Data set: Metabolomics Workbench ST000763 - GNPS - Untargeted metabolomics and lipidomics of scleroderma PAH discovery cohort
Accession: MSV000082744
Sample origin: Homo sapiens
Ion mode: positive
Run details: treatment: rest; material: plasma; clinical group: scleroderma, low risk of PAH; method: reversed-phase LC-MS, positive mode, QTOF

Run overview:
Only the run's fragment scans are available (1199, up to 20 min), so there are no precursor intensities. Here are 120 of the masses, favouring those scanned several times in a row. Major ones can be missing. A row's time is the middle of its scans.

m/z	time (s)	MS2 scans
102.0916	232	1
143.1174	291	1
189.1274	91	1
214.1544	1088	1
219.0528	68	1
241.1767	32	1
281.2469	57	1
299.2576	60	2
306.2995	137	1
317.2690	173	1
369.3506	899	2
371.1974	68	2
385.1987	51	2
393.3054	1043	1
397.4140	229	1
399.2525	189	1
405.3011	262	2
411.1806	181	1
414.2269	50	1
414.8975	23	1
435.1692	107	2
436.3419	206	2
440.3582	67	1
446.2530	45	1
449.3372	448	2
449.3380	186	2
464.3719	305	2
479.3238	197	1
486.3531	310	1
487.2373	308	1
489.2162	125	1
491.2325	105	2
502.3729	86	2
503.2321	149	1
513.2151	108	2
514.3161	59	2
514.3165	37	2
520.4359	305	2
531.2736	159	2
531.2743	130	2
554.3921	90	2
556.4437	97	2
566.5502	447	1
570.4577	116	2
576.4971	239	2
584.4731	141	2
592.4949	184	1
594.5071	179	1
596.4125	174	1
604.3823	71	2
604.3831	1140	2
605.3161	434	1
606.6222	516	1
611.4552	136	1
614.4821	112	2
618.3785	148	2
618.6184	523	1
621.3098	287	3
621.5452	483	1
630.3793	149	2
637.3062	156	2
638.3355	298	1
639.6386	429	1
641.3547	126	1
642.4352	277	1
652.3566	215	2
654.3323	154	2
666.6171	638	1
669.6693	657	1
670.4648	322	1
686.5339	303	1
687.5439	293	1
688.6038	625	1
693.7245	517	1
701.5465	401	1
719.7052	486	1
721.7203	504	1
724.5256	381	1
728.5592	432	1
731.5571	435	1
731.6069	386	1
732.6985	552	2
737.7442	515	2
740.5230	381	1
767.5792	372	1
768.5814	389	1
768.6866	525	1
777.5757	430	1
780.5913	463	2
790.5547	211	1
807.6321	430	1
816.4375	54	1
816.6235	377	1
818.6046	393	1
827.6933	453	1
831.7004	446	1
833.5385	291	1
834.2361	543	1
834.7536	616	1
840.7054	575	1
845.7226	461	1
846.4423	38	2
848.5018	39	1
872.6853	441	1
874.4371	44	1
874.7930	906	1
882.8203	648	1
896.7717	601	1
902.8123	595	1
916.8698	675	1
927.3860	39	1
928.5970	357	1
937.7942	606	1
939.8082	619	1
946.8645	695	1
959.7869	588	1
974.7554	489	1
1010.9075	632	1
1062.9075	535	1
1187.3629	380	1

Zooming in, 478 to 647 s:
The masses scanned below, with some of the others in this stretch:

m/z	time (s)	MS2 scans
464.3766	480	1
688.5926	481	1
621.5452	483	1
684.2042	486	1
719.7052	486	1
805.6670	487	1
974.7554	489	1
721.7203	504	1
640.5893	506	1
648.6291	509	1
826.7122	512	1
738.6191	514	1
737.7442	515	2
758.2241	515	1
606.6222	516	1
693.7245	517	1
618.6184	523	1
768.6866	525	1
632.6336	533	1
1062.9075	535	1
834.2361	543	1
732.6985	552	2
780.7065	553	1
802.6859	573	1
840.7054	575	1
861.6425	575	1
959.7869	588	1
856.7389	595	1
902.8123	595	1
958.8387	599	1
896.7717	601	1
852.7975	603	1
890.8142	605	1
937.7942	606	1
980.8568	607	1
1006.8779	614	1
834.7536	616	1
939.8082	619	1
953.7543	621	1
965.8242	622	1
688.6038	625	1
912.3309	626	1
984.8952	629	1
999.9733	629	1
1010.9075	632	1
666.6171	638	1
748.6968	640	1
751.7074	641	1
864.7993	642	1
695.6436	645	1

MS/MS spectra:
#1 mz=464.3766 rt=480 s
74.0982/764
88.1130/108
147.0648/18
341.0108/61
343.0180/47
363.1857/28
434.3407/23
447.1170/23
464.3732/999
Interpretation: Tentative composition C28H50NO4+.

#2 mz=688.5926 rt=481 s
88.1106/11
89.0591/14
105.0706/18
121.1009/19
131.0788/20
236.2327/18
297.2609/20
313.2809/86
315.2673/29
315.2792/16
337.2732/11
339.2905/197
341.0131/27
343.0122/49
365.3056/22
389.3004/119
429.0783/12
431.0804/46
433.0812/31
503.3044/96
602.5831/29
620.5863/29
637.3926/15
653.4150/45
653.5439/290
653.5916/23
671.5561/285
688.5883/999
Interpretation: Low-mass fragments fit 121.1009 C9H13+, 105.0706 C8H9+. No formula scored well. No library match.

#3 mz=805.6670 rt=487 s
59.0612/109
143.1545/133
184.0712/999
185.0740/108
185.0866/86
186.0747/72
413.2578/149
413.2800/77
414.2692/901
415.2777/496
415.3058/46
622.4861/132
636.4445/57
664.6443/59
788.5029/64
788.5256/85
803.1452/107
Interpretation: Low-mass fragments fit 143.1545 C8H19N2+, 59.0612 C2H7N2+. No formula scored well. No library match.

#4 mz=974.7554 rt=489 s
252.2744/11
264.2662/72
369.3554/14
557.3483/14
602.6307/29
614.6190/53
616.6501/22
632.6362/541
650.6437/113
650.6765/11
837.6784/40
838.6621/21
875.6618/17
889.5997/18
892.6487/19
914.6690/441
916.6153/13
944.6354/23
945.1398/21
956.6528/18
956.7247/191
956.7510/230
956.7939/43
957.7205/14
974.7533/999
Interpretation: Ion C54H104NO13+, likely [M+H]+ of C54H103NO13; structure open. Likely class: Sphingolipids.
Structure candidates for C54H103NO13 [M+H]+, most likely first:
- 0.07 CCCCCCCCCCCCCC=CC(O)C(COC1OC(CO)C(O)C(O)C1OC1OC(CO)C(O)C(O)C1O)NC(=O)CCCCCCCCCCCCCCCCCCCCCCC
- 0.93 other
Annotated peaks:
- 974.7533 C54H104NO13+ (precursor)
- 914.6690 C51H94O13+•
- 837.6784 C50H93O9+
- 650.6437 C42H84NO3+
- 632.6362 C42H82NO2+

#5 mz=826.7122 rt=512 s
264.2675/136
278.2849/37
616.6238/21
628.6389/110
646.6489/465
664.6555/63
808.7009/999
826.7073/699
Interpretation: Losses from the precursor: H2O to 808.7009, C6H12O6 to 646.6489. No formula scored well. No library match.

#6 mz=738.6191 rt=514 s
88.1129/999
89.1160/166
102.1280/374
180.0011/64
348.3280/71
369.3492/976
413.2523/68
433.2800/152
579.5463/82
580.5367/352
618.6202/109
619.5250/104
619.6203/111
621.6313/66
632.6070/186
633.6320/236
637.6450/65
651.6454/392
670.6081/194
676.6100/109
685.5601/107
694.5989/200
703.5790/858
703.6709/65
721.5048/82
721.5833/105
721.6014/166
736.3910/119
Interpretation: Low-mass fragments fit 102.1280 C6H16N+, 88.1129 C5H14N+. No formula scored well. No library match.

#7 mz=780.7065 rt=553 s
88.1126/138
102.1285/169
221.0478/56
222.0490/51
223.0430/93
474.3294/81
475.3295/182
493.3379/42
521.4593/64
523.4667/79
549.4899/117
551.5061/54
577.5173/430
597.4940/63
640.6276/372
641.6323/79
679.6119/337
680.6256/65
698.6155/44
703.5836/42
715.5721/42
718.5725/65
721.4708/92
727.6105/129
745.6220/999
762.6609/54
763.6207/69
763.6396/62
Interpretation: Composition C48H94NO6+; not identified further. Likely class: Glycerolipids.
Annotated peaks:
- 640.6276 C40H82NO4+
- 577.5173 C37H69O4+
- 551.5061 C35H67O4+
- 549.4899 C35H65O4+
- 521.4593 C33H61O4+

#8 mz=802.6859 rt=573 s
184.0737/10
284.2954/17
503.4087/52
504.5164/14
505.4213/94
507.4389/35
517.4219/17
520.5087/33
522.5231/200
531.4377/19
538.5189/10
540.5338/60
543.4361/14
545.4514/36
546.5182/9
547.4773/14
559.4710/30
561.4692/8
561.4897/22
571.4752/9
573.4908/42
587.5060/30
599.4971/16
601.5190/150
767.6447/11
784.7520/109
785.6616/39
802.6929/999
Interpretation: Tentative composition C50H92NO6+.
Annotated peaks:
- 802.6929 C50H92NO6+ (precursor)
- 785.6616 C50H89O6+
- 601.5190 C39H69O4+
- 587.5060 C38H67O4+
- 573.4908 C37H65O4+
- 571.4752 C37H63O4+
- 561.4897 C36H65O4+
- 559.4710 C36H63O4+
- 540.5338 C34H70NO3+
- 538.5189 C34H68NO3+
- 522.5231 C34H68NO2+
- 520.5087 C34H66NO2+
- 507.4389 C32H59O4+
- 504.5164 C34H66NO+
- 503.4087 C32H55O4+
- 284.2954 C18H38NO+

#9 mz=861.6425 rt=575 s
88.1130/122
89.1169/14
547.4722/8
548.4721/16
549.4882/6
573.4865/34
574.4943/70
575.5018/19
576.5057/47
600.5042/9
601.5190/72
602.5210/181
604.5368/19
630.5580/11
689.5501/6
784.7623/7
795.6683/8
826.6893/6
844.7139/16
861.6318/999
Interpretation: Tentative composition C53H90KO6+.
Annotated peaks:
- 861.6318 C53H90KO6+ (precursor)
- 604.5368 C41H73K+•
- 602.5210 C41H71K+•
- 601.5190 C39H69O4+
- 576.5057 C39H69K+•
- 575.5018 C37H67O4+
- 574.4943 C37H66O4+•
- 573.4865 C37H65O4+
- 547.4722 C35H63O4+

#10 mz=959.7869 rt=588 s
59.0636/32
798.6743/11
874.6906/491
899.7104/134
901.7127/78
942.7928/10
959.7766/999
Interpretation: Tentative composition C61H103N2O6+. This ion alone may not settle the call.
Annotated peaks:
- 959.7766 C61H103N2O6+ (precursor)
- 901.7127 C58H95NO6+•
- 899.7104 C59H95O6+
- 874.6906 C56H92NO6+

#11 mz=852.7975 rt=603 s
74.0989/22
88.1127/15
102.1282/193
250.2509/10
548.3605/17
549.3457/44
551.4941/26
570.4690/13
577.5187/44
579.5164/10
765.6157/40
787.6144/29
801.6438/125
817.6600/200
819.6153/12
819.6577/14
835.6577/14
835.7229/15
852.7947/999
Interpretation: Low-mass fragments fit 102.1282 C6H16N+, 88.1127 C5H14N+. No formula scored well. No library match.

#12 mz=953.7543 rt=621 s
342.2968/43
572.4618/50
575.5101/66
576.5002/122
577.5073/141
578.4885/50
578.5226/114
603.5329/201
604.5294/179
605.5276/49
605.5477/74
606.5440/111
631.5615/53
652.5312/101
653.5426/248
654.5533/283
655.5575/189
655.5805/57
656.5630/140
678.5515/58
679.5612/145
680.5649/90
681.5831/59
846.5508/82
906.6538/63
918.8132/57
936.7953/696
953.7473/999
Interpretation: Composition C61H102NaO6+; not identified further. This ion alone may not settle the call.

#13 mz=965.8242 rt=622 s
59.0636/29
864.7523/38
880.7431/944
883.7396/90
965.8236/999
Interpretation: Tentative composition C61H109N2O6+. This ion alone may not settle the call.
Annotated peaks:
- 965.8236 C61H109N2O6+ (precursor)
- 880.7431 C56H98NO6+

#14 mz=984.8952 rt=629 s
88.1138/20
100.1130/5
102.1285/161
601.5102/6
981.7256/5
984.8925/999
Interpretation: Tentative composition C63H118NO6+. Likely class: Glycerolipids.

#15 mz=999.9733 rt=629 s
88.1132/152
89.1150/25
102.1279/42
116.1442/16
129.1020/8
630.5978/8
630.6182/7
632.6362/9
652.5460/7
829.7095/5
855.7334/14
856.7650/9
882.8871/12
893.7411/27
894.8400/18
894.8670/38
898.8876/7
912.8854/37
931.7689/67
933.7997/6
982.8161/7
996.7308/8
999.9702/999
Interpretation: Low-mass fragments fit 116.1442 C7H18N+, 102.1279 C6H16N+. No formula scored well. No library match.

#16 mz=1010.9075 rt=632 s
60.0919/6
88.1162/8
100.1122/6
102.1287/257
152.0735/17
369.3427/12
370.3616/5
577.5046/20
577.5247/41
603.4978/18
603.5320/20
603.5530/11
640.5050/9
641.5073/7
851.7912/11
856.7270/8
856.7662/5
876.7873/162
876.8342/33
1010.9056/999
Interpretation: Tentative composition C65H120NO6+.
Annotated peaks:
- 1010.9056 C65H120NO6+ (precursor)
- 603.5530 C36H75O6+
- 603.5320 C39H71O4+
- 603.4978 C38H67O5+
- 577.5247 C40H67NO+•

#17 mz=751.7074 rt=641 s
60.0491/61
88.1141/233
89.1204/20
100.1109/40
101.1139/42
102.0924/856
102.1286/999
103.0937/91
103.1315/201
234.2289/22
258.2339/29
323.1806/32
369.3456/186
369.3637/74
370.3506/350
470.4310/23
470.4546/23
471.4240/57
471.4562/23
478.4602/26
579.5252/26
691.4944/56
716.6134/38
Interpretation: Low-mass fragments fit 102.1286 C6H16N+, 102.0924 C5H12NO+. No formula scored well. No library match.

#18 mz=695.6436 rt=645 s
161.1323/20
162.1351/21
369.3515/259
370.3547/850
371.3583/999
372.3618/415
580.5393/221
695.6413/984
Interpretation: Tentative composition C46H83N2O2+. This ion alone may not settle the call.
Annotated peaks:
- 695.6413 C46H83N2O2+ (precursor)
- 369.3515 C27H45+

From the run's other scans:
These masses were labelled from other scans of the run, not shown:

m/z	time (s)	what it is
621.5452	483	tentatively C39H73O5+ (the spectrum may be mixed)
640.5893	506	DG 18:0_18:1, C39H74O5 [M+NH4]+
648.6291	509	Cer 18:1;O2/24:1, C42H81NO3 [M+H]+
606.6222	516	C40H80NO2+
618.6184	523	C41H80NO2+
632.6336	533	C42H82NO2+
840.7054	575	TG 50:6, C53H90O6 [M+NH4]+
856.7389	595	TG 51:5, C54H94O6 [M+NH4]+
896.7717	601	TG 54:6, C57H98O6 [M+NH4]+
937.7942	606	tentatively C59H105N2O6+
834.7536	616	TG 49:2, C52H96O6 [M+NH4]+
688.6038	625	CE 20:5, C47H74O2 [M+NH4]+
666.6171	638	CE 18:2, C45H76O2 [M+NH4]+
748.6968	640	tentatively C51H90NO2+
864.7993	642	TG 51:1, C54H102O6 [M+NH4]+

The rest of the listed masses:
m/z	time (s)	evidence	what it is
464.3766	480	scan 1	tentatively C28H50NO4+
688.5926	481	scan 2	no label
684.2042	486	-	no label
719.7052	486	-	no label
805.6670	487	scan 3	no label
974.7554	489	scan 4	probably C54H103NO13 [M+H]+
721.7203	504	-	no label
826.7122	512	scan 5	no label
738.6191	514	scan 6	no label
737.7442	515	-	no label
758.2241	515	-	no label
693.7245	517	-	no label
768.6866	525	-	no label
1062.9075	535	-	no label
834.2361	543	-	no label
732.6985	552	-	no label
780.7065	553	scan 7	C48H94NO6+
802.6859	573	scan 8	tentatively C50H92NO6+
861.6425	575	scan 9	tentatively C53H90KO6+
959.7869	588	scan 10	tentatively C61H103N2O6+
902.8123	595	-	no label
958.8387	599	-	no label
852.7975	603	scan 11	no label
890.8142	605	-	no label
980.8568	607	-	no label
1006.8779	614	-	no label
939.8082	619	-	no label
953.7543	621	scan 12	probably C61H102NaO6+
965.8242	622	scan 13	tentatively C61H109N2O6+
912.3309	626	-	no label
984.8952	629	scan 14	tentatively C63H118NO6+
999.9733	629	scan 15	no label
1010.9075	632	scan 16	tentatively C65H120NO6+
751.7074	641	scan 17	no label
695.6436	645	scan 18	tentatively C46H83N2O2+